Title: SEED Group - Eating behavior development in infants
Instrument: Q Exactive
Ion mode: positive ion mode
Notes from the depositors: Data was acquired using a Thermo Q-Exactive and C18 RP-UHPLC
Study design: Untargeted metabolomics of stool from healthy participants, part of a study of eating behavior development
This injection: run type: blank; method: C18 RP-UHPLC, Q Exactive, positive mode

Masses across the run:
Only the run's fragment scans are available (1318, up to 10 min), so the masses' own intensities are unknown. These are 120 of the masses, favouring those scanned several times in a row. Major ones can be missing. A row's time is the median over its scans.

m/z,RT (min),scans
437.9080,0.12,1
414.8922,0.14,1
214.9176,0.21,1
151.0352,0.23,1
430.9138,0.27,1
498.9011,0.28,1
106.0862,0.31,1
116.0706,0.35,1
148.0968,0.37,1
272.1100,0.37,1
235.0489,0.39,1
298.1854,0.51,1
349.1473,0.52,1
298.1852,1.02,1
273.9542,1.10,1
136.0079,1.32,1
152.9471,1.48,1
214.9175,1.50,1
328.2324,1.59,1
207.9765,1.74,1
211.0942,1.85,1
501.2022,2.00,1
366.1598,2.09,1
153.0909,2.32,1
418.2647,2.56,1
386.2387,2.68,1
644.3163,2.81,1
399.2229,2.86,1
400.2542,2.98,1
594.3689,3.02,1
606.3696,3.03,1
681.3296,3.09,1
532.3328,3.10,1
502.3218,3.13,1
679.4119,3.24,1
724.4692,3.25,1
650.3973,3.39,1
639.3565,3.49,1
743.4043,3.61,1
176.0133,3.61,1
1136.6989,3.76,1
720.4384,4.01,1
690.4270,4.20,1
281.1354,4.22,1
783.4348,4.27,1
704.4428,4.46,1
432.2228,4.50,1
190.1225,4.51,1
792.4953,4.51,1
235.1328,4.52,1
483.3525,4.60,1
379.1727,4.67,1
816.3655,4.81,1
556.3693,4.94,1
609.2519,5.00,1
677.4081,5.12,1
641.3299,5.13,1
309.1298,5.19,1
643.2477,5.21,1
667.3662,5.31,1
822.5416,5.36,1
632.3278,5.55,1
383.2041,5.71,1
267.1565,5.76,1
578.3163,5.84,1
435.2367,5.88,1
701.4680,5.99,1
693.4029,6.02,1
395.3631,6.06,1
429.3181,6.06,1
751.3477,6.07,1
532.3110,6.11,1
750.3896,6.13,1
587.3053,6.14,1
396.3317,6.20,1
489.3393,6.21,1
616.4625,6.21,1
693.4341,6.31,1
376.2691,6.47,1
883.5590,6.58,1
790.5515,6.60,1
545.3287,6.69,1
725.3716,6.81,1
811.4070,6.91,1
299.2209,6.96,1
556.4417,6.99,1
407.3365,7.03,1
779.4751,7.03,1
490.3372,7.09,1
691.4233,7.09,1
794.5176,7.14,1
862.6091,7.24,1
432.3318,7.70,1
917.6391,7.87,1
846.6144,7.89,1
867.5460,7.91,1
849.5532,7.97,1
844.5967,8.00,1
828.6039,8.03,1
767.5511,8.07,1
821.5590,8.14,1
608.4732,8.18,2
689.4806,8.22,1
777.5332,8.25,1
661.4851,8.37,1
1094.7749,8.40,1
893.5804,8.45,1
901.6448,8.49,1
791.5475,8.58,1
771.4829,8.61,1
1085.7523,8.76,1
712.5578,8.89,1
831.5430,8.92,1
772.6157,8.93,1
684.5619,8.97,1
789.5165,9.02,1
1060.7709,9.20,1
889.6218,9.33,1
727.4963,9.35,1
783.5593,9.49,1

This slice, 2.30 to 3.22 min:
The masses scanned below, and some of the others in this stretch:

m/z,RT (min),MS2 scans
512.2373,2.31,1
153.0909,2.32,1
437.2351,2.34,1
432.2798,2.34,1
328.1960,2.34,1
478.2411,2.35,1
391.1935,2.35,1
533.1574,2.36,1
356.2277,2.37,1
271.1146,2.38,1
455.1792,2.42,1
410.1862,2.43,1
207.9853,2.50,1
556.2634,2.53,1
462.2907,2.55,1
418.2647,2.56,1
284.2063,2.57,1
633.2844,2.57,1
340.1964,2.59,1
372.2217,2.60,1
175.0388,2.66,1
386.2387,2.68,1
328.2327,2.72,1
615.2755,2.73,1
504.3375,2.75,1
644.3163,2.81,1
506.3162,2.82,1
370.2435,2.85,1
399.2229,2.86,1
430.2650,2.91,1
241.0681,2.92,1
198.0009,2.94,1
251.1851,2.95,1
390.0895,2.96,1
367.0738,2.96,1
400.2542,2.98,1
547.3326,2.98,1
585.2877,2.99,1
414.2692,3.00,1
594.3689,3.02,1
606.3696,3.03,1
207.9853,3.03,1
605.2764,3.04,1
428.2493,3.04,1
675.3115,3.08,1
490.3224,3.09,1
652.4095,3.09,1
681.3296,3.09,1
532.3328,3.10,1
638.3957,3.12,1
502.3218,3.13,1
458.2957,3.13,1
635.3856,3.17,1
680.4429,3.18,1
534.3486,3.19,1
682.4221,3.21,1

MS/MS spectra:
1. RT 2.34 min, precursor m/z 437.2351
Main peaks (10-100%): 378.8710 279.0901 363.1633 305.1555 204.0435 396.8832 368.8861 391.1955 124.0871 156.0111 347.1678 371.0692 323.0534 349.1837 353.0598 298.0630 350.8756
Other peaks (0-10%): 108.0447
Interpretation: Small ions: 124.0871 C6H10N3+, 108.0447 C6H6NO+.

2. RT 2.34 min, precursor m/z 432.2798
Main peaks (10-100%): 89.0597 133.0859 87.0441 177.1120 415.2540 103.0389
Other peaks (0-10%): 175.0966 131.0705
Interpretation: [M+NH4]+ of C18H38O10, probably Nonaethylene glycol, OCCOCCOCCOCCOCCOCCOCCOCCOCCO. Class: Organooxygen compounds.
Assigned peaks: 415.2540 C18H39O10+ loss of NH3 | 175.0966 C8H15O4+ | 131.0705 C6H11O3+ | 103.0389 C4H7O3+ | 89.0597 C4H9O2+ (*CCOCCO) | 87.0441 C4H7O2+
Ranked candidates for C18H38O10 [M+NH4]+: Nonaethylene glycol, OCCOCCOCCOCCOCCOCCOCCOCCOCCO 0.86 | none of these 0.14

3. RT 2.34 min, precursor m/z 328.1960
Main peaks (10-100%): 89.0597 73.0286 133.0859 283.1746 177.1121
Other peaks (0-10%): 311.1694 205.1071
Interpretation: [M+NH4]+ of C13H26O8, probably O=COCCOCCOCCOCCOCCOCCO. Class: Carboxylic acids and derivatives.
Assigned peaks: 311.1694 C13H27O8+ loss of NH3 | 283.1746 C12H27O7+ loss of CH3NO | 89.0597 C4H9O2+ (*CCOCCO) | 73.0286 C3H5O2+
Ranked candidates for C13H26O8 [M+NH4]+: O=COCCOCCOCCOCCOCCOCCO 0.75 | none of these 0.25

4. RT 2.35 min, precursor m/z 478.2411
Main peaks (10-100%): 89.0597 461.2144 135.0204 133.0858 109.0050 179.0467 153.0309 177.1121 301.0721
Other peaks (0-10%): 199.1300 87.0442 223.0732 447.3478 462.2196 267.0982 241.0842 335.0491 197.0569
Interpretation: Best ion formula, uncertain: C18H41NO11P+. This ion alone may not settle the call.
Assigned peaks: 461.2144 C18H38O11P+ loss of NH3 | 241.0842 C8H18O6P+ | 223.0732 C8H16O5P+ | 197.0569 C6H14O5P+ | 179.0467 C6H12O4P+ | 153.0309 C4H10O4P+ | 135.0204 C4H8O3P+ | 109.0050 C2H6O3P+ | 89.0597 C4H9O2+ | 87.0442 C4H7O2+

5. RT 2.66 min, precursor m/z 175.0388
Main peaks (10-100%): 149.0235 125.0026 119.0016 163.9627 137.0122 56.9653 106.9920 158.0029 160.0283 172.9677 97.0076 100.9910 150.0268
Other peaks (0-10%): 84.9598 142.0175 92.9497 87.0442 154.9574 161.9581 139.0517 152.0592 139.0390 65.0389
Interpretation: Best ion formula, uncertain: C10H7O3+. Much of the strong signal is not assigned to this ion.

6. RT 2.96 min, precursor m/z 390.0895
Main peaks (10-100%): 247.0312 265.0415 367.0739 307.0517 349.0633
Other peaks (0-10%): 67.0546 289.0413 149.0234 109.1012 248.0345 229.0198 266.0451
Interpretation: Small ions: 109.1012 C8H13+, 67.0546 C5H7+.

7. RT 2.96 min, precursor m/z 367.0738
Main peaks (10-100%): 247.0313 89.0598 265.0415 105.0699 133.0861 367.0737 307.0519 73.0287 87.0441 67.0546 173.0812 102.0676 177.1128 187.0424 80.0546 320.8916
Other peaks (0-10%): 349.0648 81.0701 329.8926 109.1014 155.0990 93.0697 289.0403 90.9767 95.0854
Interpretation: Precursor loses C2H4O2 to 307.0519. Ranked ion formulas (unconfirmed): C20H16O5P+, score 0.60. Assuming C20H16O5P+: fragments: 307.0519 C18H12O3P+, 105.0699 C8H9+, 93.0697 C7H9+, 87.0441 C4H7O2+, 81.0701 C6H9+, 73.0287 C3H5O2+, 67.0546 C5H7+.

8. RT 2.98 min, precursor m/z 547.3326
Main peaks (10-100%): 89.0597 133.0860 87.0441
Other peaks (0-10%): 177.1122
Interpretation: [M+H]+ of C24H50O13, probably dodecaethylene glycol, OCCOCCOCCOCCOCCOCCOCCOCCOCCOCCOCCOCCO.
Assigned peaks: 89.0597 C4H9O2+ (*CCOCCO) | 87.0441 C4H7O2+
Ranked candidates for C24H50O13 [M+H]+: dodecaethylene glycol, OCCOCCOCCOCCOCCOCCOCCOCCOCCOCCOCCOCCO 0.84 | none of these 0.16

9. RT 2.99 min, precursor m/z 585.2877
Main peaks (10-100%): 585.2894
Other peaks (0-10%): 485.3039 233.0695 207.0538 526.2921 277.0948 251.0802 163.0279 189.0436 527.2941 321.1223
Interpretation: Appears at about the same time as scan 8, and together they fit one molecule, C24H50O13, as [M+H]+ there and [M+K]+ here. So this ion is probably C24H50KO13+.

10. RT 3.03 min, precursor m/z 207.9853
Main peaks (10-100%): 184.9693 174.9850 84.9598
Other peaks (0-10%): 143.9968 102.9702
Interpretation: Likely inorganic or metal-containing ion.

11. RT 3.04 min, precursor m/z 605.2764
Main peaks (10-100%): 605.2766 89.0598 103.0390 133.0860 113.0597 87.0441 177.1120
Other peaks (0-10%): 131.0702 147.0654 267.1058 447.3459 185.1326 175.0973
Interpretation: Small ions: 147.0654 C6H11O4+, 131.0702 C6H11O3+, 113.0597 C6H9O2+, 103.0390 C4H7O3+, 89.0598 C4H9O2+, 87.0441 C4H7O2+. Possible markers: 89.0598 (polyethylene glycol unit).

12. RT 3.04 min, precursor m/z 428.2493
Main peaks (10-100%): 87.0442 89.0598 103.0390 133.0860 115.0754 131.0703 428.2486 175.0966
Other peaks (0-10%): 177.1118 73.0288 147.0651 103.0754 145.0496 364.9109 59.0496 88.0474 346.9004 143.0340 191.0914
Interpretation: Likely formula C18H34O10 ([M+NH4]+, ion C18H38NO10+).
Assigned peaks: 428.2486 precursor | 191.0914 C8H15O5+ | 175.0966 C8H15O4+ | 147.0651 C6H11O4+ | 145.0496 C6H9O4+ | 143.0340 C6H7O4+ | 131.0703 C6H11O3+ | 115.0754 C6H11O2+ | 103.0754 C5H11O2+ | 103.0390 C4H7O3+ | 89.0598 C4H9O2+ | 87.0442 C4H7O2+ | 73.0288 C3H5O2+ | 59.0496 C3H7O+
Ranked candidates for C18H34O10 [M+NH4]+: O=C1COCCOCCOCCOCCOCCOCCOCCOCCO1 (in silico) 0.19 | none of these 0.81

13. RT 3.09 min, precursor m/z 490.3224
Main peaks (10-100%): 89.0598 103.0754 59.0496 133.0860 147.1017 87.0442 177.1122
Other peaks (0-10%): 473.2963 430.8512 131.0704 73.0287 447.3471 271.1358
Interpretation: [M+NH4]+ of C21H44O11, probably COCCOCCOCCOCCOCCOCCOCCOCCOCCOCCO.
Assigned peaks: 473.2963 C21H45O11+ loss of NH3 | 147.1017 C7H15O3+ (*CCOCCOCCOC) | 131.0704 C6H11O3+ | 103.0754 C5H11O2+ (*CCOCCOC) | 89.0598 C4H9O2+ | 87.0442 C4H7O2+ | 73.0287 C3H5O2+ | 59.0496 C3H7O+
Ranked candidates for C21H44O11 [M+NH4]+: COCCOCCOCCOCCOCCOCCOCCOCCOCCOCCO 0.73 | none of these 0.27

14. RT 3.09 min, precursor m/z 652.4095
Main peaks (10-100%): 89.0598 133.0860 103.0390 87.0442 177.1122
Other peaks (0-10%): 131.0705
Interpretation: C28H58O15, [M+NH4]+: HO-PEG14-OH or an isomer (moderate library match). OCCOCCOCCOCCOCCOCCOCCOCCOCCOCCOCCOCCOCCOCCO.
Assigned peaks: 131.0705 C6H11O3+ | 89.0598 C4H9O2+ | 87.0442 C4H7O2+

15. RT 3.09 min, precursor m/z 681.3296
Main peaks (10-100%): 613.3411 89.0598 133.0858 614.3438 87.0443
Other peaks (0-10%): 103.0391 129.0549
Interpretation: Ranked ion formulas (unconfirmed): C35H53O11S+, score 0.52. Top candidate: [M+H]+ of C35H52O11S. Assuming C35H53O11S+: fragment formulas: 129.0549 C6H9O3+, 103.0391 C4H7O3+, 89.0598 C4H9O2+, 87.0443 C4H7O2+.

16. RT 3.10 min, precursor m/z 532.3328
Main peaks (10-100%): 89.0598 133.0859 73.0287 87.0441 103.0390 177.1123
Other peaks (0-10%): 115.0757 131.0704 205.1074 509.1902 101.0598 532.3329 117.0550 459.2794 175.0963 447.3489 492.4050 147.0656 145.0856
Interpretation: Best ion formula, uncertain: C23H50NO12+.
Assigned peaks: 532.3329 precursor | 459.2794 C20H43O11+ loss of C3H7NO | 205.1074 C9H17O5+ | 175.0963 C8H15O4+ | 147.0656 C6H11O4+ | 145.0856 C7H13O3+ | 131.0704 C6H11O3+ | 117.0550 C5H9O3+ | 115.0757 C6H11O2+ | 103.0390 C4H7O3+ | 101.0598 C5H9O2+ | 89.0598 C4H9O2+ | 87.0441 C4H7O2+ | 73.0287 C3H5O2+
Ranked candidates for C23H46O12 [M+NH4]+: CCOC(=O)CCOCCOCCOCCOCCOCCOCCOCCOCCOCCO 0.18 | OCCOCCOCCOCCOCCOCCOCCOCCOCCOCCOCC1CO1 0.17 | O=CCCOCCOCCOCCOCCOCCOCCOCCOCCOCCOCCO (in silico) 0.04 | none of these 0.61

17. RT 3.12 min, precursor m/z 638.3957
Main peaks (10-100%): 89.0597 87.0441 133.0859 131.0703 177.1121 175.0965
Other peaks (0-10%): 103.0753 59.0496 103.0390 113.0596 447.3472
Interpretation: Likely formula C27H56O15 ([M+NH4]+, ion C27H60NO15+).
Assigned peaks: 175.0965 C8H15O4+ | 131.0703 C6H11O3+ | 113.0596 C6H9O2+ | 103.0753 C5H11O2+ | 103.0390 C4H7O3+ | 89.0597 C4H9O2+ | 87.0441 C4H7O2+ | 59.0496 C3H7O+

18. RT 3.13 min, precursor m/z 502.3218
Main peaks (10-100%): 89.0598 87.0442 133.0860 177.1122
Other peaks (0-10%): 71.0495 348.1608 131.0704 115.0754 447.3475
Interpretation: Ion formula C22H48NO11+; adduct and structure open. Class: Organooxygen compounds.
Assigned peaks: 131.0704 C6H11O3+ | 115.0754 C6H11O2+ | 89.0598 C4H9O2+ | 87.0442 C4H7O2+ | 71.0495 C4H7O+
Ranked candidates: NCCOCCOCCOCCOCCOCCOCCOCCOCCOCCOCCO as [M+H]+ 0.24 | C=COCCOCCOCCOCCOCCOCCOCCOCCOCCOCCO as [M+NH4]+ 0.16 | CC(C)(C)OC(=O)COCCOCCOCCOCCOCCOCCOCCOCCO as [M+NH4]+ 0.04 | CCOCCOCCOCCOCCOCCOCCOCCOCCOCCOC(C)=O as [M+NH4]+ 0.04 | CCOCCOCCOCCOCCOCCOCCOCCOCCOCCC(=O)OC as [M+NH4]+ 0.03 | none of these 0.49

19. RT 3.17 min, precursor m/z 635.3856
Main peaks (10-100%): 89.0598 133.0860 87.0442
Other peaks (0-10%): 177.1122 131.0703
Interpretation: [M+H]+ of C28H58O15, probably HO-PEG14-OH, OCCOCCOCCOCCOCCOCCOCCOCCOCCOCCOCCOCCOCCOCCO. Class: Organooxygen compounds.
Assigned peaks: 131.0703 C6H11O3+ | 89.0598 C4H9O2+ (*CCOCCO) | 87.0442 C4H7O2+
Ranked candidates for C28H58O15 [M+H]+: HO-PEG14-OH, OCCOCCOCCOCCOCCOCCOCCOCCOCCOCCOCCOCCOCCOCCO 0.83 | none of these 0.17

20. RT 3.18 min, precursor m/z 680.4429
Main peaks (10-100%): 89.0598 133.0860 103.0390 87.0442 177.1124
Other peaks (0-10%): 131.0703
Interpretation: Likely formula C30H62O15 ([M+NH4]+, ion C30H66NO15+). Class: Organooxygen compounds.
Assigned peaks: 131.0703 C6H11O3+ | 103.0390 C4H7O3+ | 89.0598 C4H9O2+ | 87.0442 C4H7O2+
Ranked candidates for C30H62O15 [M+NH4]+: CCOCCOCCOCCOCCOCCOCCOCCOCCOCCOCCOCCOCCOCCOCCO 0.43 | OCCOCCOCCOCCOCCOCCOCCCCOCCOCCOCCOCCOCCOCCOCCO 0.17 | none of these 0.40

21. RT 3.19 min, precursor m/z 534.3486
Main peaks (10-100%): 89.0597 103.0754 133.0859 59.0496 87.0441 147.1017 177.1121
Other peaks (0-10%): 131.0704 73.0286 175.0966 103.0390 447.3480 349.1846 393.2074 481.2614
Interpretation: [M+NH4]+ of C23H48O12, probably COCCOCCOCCOCCOCCOCCOCCOCCOCCOCCOCCO. Class: Organooxygen compounds.
Assigned peaks: 175.0966 C8H15O4+ | 147.1017 C7H15O3+ (*CCOCCOCCOC) | 131.0704 C6H11O3+ | 103.0754 C5H11O2+ (*CCOCCOC) | 103.0390 C4H7O3+ | 89.0597 C4H9O2+ | 87.0441 C4H7O2+ | 73.0286 C3H5O2+ | 59.0496 C3H7O+
Ranked candidates for C23H48O12 [M+NH4]+: COCCOCCOCCOCCOCCOCCOCCOCCOCCOCCOCCO 0.72 | none of these 0.28

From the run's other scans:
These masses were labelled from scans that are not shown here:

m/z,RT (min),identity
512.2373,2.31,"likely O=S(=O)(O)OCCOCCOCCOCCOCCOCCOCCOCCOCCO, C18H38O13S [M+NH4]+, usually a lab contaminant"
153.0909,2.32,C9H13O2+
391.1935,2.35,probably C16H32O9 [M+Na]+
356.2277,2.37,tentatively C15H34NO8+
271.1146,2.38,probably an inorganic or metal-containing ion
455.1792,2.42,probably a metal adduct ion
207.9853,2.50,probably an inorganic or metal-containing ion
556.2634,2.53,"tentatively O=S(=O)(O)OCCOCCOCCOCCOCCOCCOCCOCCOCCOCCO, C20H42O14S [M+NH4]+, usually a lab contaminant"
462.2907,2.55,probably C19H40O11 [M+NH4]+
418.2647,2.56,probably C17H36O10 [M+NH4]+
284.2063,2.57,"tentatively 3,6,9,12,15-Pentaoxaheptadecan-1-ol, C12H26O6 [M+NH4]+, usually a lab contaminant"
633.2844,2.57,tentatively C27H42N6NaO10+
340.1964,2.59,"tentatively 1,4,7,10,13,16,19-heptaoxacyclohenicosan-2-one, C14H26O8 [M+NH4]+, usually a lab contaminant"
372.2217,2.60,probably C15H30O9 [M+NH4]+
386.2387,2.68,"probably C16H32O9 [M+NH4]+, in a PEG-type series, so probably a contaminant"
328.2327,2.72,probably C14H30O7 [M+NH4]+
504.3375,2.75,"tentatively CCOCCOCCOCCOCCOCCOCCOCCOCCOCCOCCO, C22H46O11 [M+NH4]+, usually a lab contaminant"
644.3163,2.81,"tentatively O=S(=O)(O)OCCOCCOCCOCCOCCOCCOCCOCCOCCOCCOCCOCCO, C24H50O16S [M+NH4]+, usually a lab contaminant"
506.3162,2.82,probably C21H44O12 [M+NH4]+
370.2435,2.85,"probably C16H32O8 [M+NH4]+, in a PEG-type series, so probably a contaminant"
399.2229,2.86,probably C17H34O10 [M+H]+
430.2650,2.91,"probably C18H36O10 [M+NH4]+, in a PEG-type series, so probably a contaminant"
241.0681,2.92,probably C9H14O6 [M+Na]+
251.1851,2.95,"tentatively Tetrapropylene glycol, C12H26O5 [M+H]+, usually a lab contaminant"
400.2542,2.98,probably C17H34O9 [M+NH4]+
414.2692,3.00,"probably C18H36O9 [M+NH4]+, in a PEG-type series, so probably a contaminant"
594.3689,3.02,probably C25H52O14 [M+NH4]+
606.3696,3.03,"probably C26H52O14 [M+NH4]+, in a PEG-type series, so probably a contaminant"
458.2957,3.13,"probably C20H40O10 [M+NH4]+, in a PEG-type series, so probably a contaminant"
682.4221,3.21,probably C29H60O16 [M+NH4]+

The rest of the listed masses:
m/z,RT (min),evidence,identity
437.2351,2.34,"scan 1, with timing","probably [M+Na]+ of the molecule that gives 432.2798 (likely Nonaethylene glycol), usually a lab contaminant"
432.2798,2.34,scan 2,"likely Nonaethylene glycol, C18H38O10 [M+NH4]+, usually a lab contaminant"
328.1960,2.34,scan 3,"likely O=COCCOCCOCCOCCOCCOCCO, C13H26O8 [M+NH4]+, usually a lab contaminant"
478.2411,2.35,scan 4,tentatively C18H41NO11P+
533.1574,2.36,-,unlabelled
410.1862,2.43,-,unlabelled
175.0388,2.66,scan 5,tentatively C10H7O3+ (the spectrum may be mixed)
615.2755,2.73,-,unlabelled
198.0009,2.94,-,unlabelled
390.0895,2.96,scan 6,unlabelled
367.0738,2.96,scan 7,unlabelled
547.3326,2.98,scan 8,"likely dodecaethylene glycol, C24H50O13 [M+H]+, usually a lab contaminant"
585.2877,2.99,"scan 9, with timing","probably [M+K]+ of the molecule that gives 547.3326 (likely dodecaethylene glycol), usually a lab contaminant"
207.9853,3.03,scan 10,probably an inorganic or metal-containing ion
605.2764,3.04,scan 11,unlabelled
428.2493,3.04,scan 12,probably C18H34O10 [M+NH4]+
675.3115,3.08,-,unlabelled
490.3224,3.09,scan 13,"likely COCCOCCOCCOCCOCCOCCOCCOCCOCCOCCO, C21H44O11 [M+NH4]+, usually a lab contaminant"
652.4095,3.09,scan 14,"tentatively HO-PEG14-OH or an isomer, C28H58O15 [M+NH4]+, usually a lab contaminant"
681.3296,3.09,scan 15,unlabelled
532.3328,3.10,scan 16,tentatively C23H50NO12+
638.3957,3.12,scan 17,probably C27H56O15 [M+NH4]+
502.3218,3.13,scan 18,"C22H48NO11+, in a PEG-type series, so probably a contaminant"
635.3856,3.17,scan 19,"likely HO-PEG14-OH, C28H58O15 [M+H]+, usually a lab contaminant"
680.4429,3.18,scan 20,"probably C30H62O15 [M+NH4]+, in a PEG-type series, so probably a contaminant"
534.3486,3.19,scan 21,"likely COCCOCCOCCOCCOCCOCCOCCOCCOCCOCCOCCO, C23H48O12 [M+NH4]+, usually a lab contaminant"

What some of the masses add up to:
- At 2.34 min, 2 masses probably come from one molecule, likely Nonaethylene glycol (C18H38O10), usually a lab contaminant: 432.2798 [M+NH4]+ and 437.2351 [M+Na]+.
- At 2.98 min, 2 masses probably come from one molecule, likely dodecaethylene glycol (C24H50O13), usually a lab contaminant: 547.3326 [M+H]+ and 585.2877 [M+K]+.